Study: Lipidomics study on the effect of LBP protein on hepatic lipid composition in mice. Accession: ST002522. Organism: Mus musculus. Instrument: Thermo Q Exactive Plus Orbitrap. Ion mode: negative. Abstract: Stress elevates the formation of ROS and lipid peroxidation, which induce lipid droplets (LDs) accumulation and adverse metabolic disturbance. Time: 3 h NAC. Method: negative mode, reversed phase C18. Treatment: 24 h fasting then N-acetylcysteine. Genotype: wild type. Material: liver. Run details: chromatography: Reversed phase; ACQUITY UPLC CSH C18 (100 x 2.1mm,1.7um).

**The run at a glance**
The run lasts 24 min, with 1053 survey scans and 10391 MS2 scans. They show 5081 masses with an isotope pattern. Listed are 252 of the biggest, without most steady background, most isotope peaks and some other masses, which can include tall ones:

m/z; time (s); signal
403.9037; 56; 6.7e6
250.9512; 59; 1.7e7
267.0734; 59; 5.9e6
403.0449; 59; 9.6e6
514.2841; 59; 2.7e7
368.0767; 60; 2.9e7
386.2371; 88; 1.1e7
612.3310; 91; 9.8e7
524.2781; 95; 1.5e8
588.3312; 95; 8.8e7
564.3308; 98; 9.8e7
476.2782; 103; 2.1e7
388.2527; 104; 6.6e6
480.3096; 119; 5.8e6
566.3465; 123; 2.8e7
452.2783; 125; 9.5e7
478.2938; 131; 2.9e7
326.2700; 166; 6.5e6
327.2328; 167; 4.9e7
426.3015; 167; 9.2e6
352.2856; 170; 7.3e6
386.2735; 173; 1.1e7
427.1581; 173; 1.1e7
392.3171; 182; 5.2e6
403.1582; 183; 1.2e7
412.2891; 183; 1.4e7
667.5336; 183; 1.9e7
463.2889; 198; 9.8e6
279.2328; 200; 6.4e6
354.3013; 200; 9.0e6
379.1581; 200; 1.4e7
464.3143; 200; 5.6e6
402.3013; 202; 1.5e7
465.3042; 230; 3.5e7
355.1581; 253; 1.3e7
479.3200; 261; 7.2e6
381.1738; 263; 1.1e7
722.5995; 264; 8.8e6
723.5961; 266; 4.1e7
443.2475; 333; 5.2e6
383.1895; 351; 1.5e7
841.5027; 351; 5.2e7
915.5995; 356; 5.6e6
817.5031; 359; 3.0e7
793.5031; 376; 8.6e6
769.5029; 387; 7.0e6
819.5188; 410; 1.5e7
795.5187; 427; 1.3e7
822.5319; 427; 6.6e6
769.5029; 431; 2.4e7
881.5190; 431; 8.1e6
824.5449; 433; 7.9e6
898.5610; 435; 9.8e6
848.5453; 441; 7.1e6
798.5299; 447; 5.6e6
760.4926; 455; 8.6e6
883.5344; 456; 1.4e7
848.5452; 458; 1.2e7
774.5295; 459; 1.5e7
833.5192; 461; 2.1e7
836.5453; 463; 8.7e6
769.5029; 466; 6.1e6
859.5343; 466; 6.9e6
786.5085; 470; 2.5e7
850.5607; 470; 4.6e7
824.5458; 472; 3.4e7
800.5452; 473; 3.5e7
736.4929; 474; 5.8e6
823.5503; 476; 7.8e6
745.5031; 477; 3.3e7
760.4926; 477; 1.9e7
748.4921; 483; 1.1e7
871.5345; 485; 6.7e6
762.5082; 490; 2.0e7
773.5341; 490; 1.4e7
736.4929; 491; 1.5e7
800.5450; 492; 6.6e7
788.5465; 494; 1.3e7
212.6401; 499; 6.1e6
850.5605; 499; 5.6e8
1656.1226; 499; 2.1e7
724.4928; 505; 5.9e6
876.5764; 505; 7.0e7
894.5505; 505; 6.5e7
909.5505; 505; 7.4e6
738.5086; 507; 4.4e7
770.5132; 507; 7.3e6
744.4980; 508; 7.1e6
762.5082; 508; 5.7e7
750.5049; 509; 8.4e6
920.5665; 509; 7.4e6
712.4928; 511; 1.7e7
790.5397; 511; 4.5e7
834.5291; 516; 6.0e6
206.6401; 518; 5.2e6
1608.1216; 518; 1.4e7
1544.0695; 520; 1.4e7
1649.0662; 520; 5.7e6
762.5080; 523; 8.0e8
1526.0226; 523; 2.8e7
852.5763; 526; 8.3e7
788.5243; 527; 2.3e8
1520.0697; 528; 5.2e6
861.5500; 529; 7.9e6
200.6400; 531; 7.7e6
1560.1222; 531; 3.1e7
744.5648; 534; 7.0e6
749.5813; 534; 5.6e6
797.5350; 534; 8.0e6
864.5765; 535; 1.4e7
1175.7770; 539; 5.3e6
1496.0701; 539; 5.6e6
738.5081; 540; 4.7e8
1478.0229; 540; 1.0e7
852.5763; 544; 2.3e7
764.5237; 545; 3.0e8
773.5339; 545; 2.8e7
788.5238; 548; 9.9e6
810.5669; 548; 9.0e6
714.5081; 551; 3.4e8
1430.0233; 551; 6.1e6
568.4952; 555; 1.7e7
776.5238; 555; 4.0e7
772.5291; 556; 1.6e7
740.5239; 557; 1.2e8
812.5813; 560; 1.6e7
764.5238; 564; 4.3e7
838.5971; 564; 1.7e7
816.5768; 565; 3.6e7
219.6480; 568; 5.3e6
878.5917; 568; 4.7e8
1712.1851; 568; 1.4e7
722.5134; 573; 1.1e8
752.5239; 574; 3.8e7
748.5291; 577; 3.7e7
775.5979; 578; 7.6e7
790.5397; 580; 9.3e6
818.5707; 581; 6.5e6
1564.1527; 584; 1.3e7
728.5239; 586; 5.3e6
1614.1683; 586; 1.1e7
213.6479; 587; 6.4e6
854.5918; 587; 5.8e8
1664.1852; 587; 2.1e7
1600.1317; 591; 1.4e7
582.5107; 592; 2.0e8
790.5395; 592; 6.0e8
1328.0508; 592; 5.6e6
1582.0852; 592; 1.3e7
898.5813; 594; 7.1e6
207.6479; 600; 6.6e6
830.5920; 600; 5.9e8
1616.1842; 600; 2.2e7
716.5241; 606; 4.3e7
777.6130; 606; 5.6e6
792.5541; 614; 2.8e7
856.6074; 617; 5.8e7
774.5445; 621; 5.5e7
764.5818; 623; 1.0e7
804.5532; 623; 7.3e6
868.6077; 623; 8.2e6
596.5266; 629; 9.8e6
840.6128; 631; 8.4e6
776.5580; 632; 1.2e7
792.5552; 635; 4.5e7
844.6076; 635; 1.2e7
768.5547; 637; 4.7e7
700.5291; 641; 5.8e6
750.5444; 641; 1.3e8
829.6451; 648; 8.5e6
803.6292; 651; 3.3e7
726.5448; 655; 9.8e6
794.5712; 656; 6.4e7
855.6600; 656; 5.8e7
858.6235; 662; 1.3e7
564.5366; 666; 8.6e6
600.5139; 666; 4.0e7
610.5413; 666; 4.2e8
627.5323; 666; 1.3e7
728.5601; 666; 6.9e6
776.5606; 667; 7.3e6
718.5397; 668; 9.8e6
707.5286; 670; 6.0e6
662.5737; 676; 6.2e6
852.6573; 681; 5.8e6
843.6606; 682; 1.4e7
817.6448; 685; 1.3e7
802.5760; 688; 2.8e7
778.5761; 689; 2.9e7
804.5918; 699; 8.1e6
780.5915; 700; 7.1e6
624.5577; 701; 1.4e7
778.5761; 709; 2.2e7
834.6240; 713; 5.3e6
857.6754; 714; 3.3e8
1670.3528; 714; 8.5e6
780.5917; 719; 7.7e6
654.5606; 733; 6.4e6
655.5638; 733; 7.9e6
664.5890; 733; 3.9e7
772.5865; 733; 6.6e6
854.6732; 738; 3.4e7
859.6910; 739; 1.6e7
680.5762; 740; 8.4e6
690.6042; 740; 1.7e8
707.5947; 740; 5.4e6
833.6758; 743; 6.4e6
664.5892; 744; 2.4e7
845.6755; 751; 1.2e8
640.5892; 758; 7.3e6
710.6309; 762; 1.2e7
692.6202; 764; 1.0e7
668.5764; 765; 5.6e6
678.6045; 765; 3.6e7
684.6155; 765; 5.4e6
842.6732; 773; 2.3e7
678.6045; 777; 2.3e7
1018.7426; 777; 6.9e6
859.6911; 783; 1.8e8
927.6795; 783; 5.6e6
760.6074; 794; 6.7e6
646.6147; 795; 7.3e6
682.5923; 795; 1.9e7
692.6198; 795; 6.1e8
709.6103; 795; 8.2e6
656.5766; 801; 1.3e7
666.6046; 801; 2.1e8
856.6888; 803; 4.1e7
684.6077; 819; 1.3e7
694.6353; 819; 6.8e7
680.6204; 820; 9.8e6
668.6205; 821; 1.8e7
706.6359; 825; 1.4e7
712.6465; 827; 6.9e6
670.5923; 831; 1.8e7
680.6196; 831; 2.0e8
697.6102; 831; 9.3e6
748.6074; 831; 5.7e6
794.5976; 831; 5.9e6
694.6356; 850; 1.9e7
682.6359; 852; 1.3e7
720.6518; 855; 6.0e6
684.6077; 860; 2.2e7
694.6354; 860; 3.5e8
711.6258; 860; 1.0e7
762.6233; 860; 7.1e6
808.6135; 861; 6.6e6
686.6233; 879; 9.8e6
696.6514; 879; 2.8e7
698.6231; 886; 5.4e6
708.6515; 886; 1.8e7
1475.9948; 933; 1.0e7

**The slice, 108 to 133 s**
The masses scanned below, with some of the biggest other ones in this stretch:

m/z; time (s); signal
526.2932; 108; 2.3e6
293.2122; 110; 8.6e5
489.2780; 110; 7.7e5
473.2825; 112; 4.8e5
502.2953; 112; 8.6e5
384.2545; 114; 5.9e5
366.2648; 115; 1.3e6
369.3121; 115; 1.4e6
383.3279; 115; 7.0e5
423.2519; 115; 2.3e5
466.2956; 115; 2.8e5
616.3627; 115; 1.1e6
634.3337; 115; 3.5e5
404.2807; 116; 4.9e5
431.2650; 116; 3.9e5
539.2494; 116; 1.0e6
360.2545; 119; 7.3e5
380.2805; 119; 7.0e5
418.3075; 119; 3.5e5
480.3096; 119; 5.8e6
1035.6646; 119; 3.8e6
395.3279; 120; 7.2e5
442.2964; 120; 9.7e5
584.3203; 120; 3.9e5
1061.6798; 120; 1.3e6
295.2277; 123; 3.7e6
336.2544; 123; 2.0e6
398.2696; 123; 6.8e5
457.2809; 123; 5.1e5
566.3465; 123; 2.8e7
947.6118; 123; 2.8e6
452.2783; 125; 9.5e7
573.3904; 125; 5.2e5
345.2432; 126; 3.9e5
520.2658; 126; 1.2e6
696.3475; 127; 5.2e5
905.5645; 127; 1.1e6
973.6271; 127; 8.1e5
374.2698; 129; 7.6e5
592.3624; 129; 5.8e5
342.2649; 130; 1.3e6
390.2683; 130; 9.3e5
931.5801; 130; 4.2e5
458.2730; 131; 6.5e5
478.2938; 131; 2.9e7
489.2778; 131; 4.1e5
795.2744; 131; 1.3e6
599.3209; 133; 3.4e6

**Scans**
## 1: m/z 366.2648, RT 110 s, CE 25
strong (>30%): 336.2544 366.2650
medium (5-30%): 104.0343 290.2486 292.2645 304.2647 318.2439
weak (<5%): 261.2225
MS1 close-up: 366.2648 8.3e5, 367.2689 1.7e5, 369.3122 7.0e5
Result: A weak lead: FA 18:2 amide of serine, C21H37NO4, [M-H]-.
Peak assignments: 104.0343 C3H6NO3- | 261.2225 C18H29O- | 290.2486 C19H32NO- loss of C2H4O3 | 292.2645 C19H34NO- loss of C2H2O3 | 304.2647 C20H34NO- loss of CH2O3 | 318.2439 C20H32NO2- loss of CH4O2 | 336.2544 C20H34NO3- loss of CH2O | 366.2650 C21H36NO4- precursor

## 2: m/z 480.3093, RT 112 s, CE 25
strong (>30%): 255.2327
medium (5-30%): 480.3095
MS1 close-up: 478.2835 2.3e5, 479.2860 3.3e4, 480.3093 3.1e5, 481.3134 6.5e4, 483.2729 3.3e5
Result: Ion C23H47NO7P-, likely [M-H]- of C23H48NO7P; structure open.
Peak assignments: 255.2327 C16H31O2- | 480.3095 C23H47NO7P- precursor

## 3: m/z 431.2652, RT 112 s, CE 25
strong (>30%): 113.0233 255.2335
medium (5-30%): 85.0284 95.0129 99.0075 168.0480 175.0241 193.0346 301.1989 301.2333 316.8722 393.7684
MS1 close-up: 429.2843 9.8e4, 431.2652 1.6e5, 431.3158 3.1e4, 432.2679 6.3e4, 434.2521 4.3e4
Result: Best ion formula, uncertain: C22H39O8-.

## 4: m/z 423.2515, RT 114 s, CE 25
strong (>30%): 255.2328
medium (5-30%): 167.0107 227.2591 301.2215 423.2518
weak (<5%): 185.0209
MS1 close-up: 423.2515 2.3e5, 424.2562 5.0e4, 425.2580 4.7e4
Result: Tentatively CCCCCCCCCCCCCCCC(=O)OCC(O)COP(=O)(O)OC or a related isomer (C20H41O7P, [M-H]-).
Peak assignments: 167.0107 C4H8O5P- | 185.0209 C4H10O6P- | 255.2328 C16H31O2- | 423.2518 C20H40O7P- precursor

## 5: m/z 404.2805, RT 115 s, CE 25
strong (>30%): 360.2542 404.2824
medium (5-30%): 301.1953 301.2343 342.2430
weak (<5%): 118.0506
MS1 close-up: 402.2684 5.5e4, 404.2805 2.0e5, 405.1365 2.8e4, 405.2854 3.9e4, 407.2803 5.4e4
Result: A weak lead: FA 20:4 amide of threonine, C24H39NO4, [M-H]-.
Peak assignments: 118.0506 C4H8NO3- | 301.1953 C23H25- | 342.2430 C22H32NO2- loss of C2H6O2 | 360.2542 C22H34NO3- loss of C2H4O | 404.2824 C24H38NO4- precursor

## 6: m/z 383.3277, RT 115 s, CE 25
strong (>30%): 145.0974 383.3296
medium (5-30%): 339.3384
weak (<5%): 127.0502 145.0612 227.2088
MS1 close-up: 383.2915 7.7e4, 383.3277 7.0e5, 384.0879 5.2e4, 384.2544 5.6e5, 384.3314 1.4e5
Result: The ion is C22H43N2O3-. This scan alone may not settle the call.
Peak assignments: 145.0612 C5H9N2O3- | 145.0974 C6H13N2O2- | 339.3384 C21H43N2O- loss of CO2 | 383.3296 C22H43N2O3- precursor
Candidates for C22H44N2O3 [M-H]-, with the chance of each: 0.30 Lys-C16:0, CCCCCCCCCCCCCCCC(=O)NC(CCCCN)C(=O)O | 0.19 2-amino-6-(hexadecanoylamino)hexanoic acid, CCCCCCCCCCCCCCCC(=O)NCCCCC(N)C(=O)O | 0.51 none of these

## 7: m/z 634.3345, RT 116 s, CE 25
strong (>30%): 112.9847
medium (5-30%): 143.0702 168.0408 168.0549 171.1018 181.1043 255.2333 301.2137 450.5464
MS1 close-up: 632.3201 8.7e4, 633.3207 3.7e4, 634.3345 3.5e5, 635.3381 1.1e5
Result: Best ion formula, uncertain: C30H53NO11P-. This ion alone may not settle the call.

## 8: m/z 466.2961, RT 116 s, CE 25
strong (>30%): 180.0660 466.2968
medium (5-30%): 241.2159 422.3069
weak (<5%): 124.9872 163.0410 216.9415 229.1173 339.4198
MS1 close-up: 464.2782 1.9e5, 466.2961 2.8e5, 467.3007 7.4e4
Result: A weak lead: FA 20:4 amide of tyrosine, C29H41NO4, [M-H]-.
Peak assignments: 180.0660 C9H10NO3- | 422.3069 C28H40NO2- loss of CO2 | 466.2968 C29H40NO4- precursor

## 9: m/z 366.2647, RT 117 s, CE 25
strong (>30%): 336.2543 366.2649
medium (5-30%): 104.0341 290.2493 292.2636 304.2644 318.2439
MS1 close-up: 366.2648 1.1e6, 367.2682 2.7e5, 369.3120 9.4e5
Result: A weak lead: FA 18:2 amide of serine, C21H37NO4, [M-H]-.
Peak assignments: 290.2493 C19H32NO- loss of C2H4O3 | 292.2636 C19H34NO- loss of C2H2O3 | 304.2644 C20H34NO- loss of CH2O3 | 318.2439 C20H32NO2- loss of CH4O2 | 336.2543 C20H34NO3- loss of CH2O | 366.2649 C21H36NO4- precursor

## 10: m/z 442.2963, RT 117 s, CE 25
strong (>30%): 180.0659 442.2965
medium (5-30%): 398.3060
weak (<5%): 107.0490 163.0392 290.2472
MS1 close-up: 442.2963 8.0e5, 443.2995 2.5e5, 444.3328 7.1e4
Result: Likely the lipid FA 18:2 amide of tyrosine (C27H41NO4, [M-H]-).
Peak assignments: 163.0392 C9H7O3- | 180.0659 C9H10NO3- | 398.3060 C26H40NO2- loss of CO2 | 442.2965 C27H40NO4- precursor

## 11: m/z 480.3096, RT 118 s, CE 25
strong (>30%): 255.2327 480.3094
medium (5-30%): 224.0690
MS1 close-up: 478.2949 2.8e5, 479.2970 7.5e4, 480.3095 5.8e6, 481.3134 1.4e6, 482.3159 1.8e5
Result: Ion C23H47NO7P-, likely [M-H]- of C23H48NO7P; structure open.
Peak assignments: 224.0690 C7H15NO5P- | 255.2327 C16H31O2- | 480.3094 C23H47NO7P- precursor

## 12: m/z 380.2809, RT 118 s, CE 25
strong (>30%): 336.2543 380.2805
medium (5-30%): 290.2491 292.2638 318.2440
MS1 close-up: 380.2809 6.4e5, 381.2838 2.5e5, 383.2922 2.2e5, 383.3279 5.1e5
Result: Ion C22H38NO4-, likely [M-H]- of C22H39NO4; structure open.
Peak assignments: 290.2491 C19H32NO- loss of C3H6O3 | 292.2638 C19H34NO- loss of C3H4O3 | 318.2440 C20H32NO2- loss of C2H6O2 | 336.2543 C20H34NO3- loss of C2H4O | 380.2805 C22H38NO4- precursor

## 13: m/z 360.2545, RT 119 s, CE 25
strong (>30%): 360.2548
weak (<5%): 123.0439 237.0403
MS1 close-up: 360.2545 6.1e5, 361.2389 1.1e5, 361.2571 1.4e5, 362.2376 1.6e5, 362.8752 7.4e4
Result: Elutes with scan 5, which has this ion among its fragments, so it may be a piece broken off in the ion source. From this scan alone: The ion is C22H34NO3-. This scan alone may not settle the call.

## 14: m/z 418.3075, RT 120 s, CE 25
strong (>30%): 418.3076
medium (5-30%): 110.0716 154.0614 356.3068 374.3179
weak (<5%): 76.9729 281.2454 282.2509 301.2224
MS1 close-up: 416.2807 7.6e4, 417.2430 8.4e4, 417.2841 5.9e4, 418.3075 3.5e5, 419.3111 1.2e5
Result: A weak lead: FA 18:1 amide of histidine, C24H41N3O3, [M-H]-.
Peak assignments: 110.0716 C5H8N3- | 154.0614 C6H8N3O2- | 356.3068 C23H38N3- loss of CH2O3 | 374.3179 C23H40N3O- loss of CO2 | 418.3076 C24H40N3O3- precursor

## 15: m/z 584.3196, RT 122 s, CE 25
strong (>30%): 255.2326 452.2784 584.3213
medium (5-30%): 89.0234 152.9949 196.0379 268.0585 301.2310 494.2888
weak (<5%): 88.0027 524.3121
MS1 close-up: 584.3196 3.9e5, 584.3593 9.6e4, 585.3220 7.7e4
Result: Ion C26H51NO11P-, likely [M-H]- of C26H52NO11P; structure open.
Peak assignments: 89.0234 C3H5O3- | 152.9949 C3H6O5P- | 196.0379 C5H11NO5P- | 255.2326 C16H31O2- | 268.0585 C8H15NO7P- | 452.2784 C21H43NO7P- | 494.2888 C23H45NO8P- loss of C3H6O3 | 584.3213 C26H51NO11P- precursor
Candidates for C26H52NO11P [M-H]-, with the chance of each: 0.11 CCCCCCCCCCCCCCCC(=O)OCC(COP(=O)(O)OCCN)OC1OCC(O)C(O)C1O (in silico) | 0.89 none of these

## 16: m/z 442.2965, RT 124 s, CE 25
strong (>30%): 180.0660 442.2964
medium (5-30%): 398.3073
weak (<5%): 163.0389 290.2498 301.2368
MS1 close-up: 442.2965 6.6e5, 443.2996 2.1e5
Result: Likely the lipid FA 18:2 amide of tyrosine (C27H41NO4, [M-H]-).
Peak assignments: 180.0660 C9H10NO3- | 398.3073 C26H40NO2- loss of CO2 | 442.2964 C27H40NO4- precursor

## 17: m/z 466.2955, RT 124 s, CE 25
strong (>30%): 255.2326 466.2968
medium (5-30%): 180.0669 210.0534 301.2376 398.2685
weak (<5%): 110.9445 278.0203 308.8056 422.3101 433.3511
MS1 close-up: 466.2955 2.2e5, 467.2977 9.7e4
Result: Tentative formulas, best first: C22H45NO7P- 0.42.

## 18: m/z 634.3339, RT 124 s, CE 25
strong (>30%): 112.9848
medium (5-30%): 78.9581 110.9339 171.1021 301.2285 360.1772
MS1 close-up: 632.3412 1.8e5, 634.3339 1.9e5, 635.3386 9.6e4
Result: Best ion formula, uncertain: C28H54NNaO11P-. This ion alone may not settle the call.
Peak assignments: 78.9581 O3P- | 112.9848 C2H2NaO4- | 171.1021 C9H15O3-

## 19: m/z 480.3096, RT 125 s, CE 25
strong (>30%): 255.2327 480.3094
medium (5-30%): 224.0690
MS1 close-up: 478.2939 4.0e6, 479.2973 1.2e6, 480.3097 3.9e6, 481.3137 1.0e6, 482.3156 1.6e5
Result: Ion C23H47NO7P-, likely [M-H]- of C23H48NO7P; structure open. Likely class: Glycerophospholipids.
Peak assignments: 224.0690 C7H15NO5P- | 255.2327 C16H31O2- | 480.3094 C23H47NO7P- precursor

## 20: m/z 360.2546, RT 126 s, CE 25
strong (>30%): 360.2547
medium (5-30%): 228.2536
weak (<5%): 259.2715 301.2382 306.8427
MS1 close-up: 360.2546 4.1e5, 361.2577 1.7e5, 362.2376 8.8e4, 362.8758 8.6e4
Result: Appears at about the same time as scan 5, whose fragments include this mass, so it may be a piece formed before the scan. Without that clue: Best ion formula, uncertain: C22H34NO3-. This scan alone may not settle the call.

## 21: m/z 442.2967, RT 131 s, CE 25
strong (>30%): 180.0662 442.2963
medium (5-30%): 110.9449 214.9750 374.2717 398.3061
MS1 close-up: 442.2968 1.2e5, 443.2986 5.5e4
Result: A weak lead: FA 18:2 amide of tyrosine, C27H41NO4, [M-H]-.
Peak assignments: 180.0662 C9H10NO3- | 398.3061 C26H40NO2- loss of CO2 | 442.2963 C27H40NO4- precursor

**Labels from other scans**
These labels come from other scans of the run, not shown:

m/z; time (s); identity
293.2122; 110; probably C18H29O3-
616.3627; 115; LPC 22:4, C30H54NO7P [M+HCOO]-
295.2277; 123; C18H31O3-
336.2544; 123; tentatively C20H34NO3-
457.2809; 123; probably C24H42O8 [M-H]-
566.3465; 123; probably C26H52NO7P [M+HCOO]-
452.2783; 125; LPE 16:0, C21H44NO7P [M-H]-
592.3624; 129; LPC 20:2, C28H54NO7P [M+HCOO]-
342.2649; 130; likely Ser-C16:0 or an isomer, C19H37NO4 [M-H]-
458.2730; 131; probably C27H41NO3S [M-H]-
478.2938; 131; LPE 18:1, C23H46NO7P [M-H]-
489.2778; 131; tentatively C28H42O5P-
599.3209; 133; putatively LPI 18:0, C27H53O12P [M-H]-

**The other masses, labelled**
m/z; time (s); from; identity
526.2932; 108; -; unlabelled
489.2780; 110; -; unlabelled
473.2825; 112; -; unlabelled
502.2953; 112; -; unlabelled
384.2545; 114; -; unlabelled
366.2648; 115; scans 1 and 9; tentatively FA 18:2 amide of serine, C21H37NO4 [M-H]-
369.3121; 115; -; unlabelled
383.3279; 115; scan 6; probably C22H43N2O3-
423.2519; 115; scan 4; tentatively CCCCCCCCCCCCCCCC(=O)OCC(O)COP(=O)(O)OC or an isomer, C20H41O7P [M-H]-
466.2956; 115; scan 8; tentatively FA 20:4 amide of tyrosine, C29H41NO4 [M-H]-
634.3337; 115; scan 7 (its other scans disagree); tentatively C30H53NO11P-
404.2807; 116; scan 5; tentatively FA 20:4 amide of threonine, C24H39NO4 [M-H]-
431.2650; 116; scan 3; tentatively C22H39O8-
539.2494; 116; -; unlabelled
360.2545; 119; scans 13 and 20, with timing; C22H34NO3-, probably an in-source fragment of the molecule that gives 404.2807 (tentatively FA 20:4 amide of threonine)
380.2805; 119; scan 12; probably C22H39NO4 [M-H]-
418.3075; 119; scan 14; tentatively FA 18:1 amide of histidine, C24H41N3O3 [M-H]-
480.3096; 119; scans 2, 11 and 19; probably C23H48NO7P [M-H]-
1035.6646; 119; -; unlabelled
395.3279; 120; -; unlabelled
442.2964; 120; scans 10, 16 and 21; likely FA 18:2 amide of tyrosine, C27H41NO4 [M-H]-
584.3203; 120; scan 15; probably C26H52NO11P [M-H]-
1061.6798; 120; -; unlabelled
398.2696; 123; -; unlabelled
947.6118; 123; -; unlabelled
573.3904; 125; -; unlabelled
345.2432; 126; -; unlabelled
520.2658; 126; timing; probably [M-H+HCOONa]- of the molecule that gives 452.2783 (LPE 16:0)
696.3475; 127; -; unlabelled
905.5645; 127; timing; probably [2M-H]- of the molecule that gives 452.2783 (LPE 16:0)
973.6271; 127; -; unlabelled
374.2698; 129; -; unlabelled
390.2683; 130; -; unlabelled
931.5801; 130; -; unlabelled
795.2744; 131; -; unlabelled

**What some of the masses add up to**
- At 116 s, 2 masses probably come from one molecule, tentatively FA 20:4 amide of threonine (C24H39NO4): 404.2807 [M-H]- and 360.2545 fragment.
- At 125 s, 3 masses probably come from one molecule, LPE 16:0 (C21H44NO7P): 452.2783 [M-H]-, 520.2658 [M-H+HCOONa]- and 905.5645 [2M-H]-.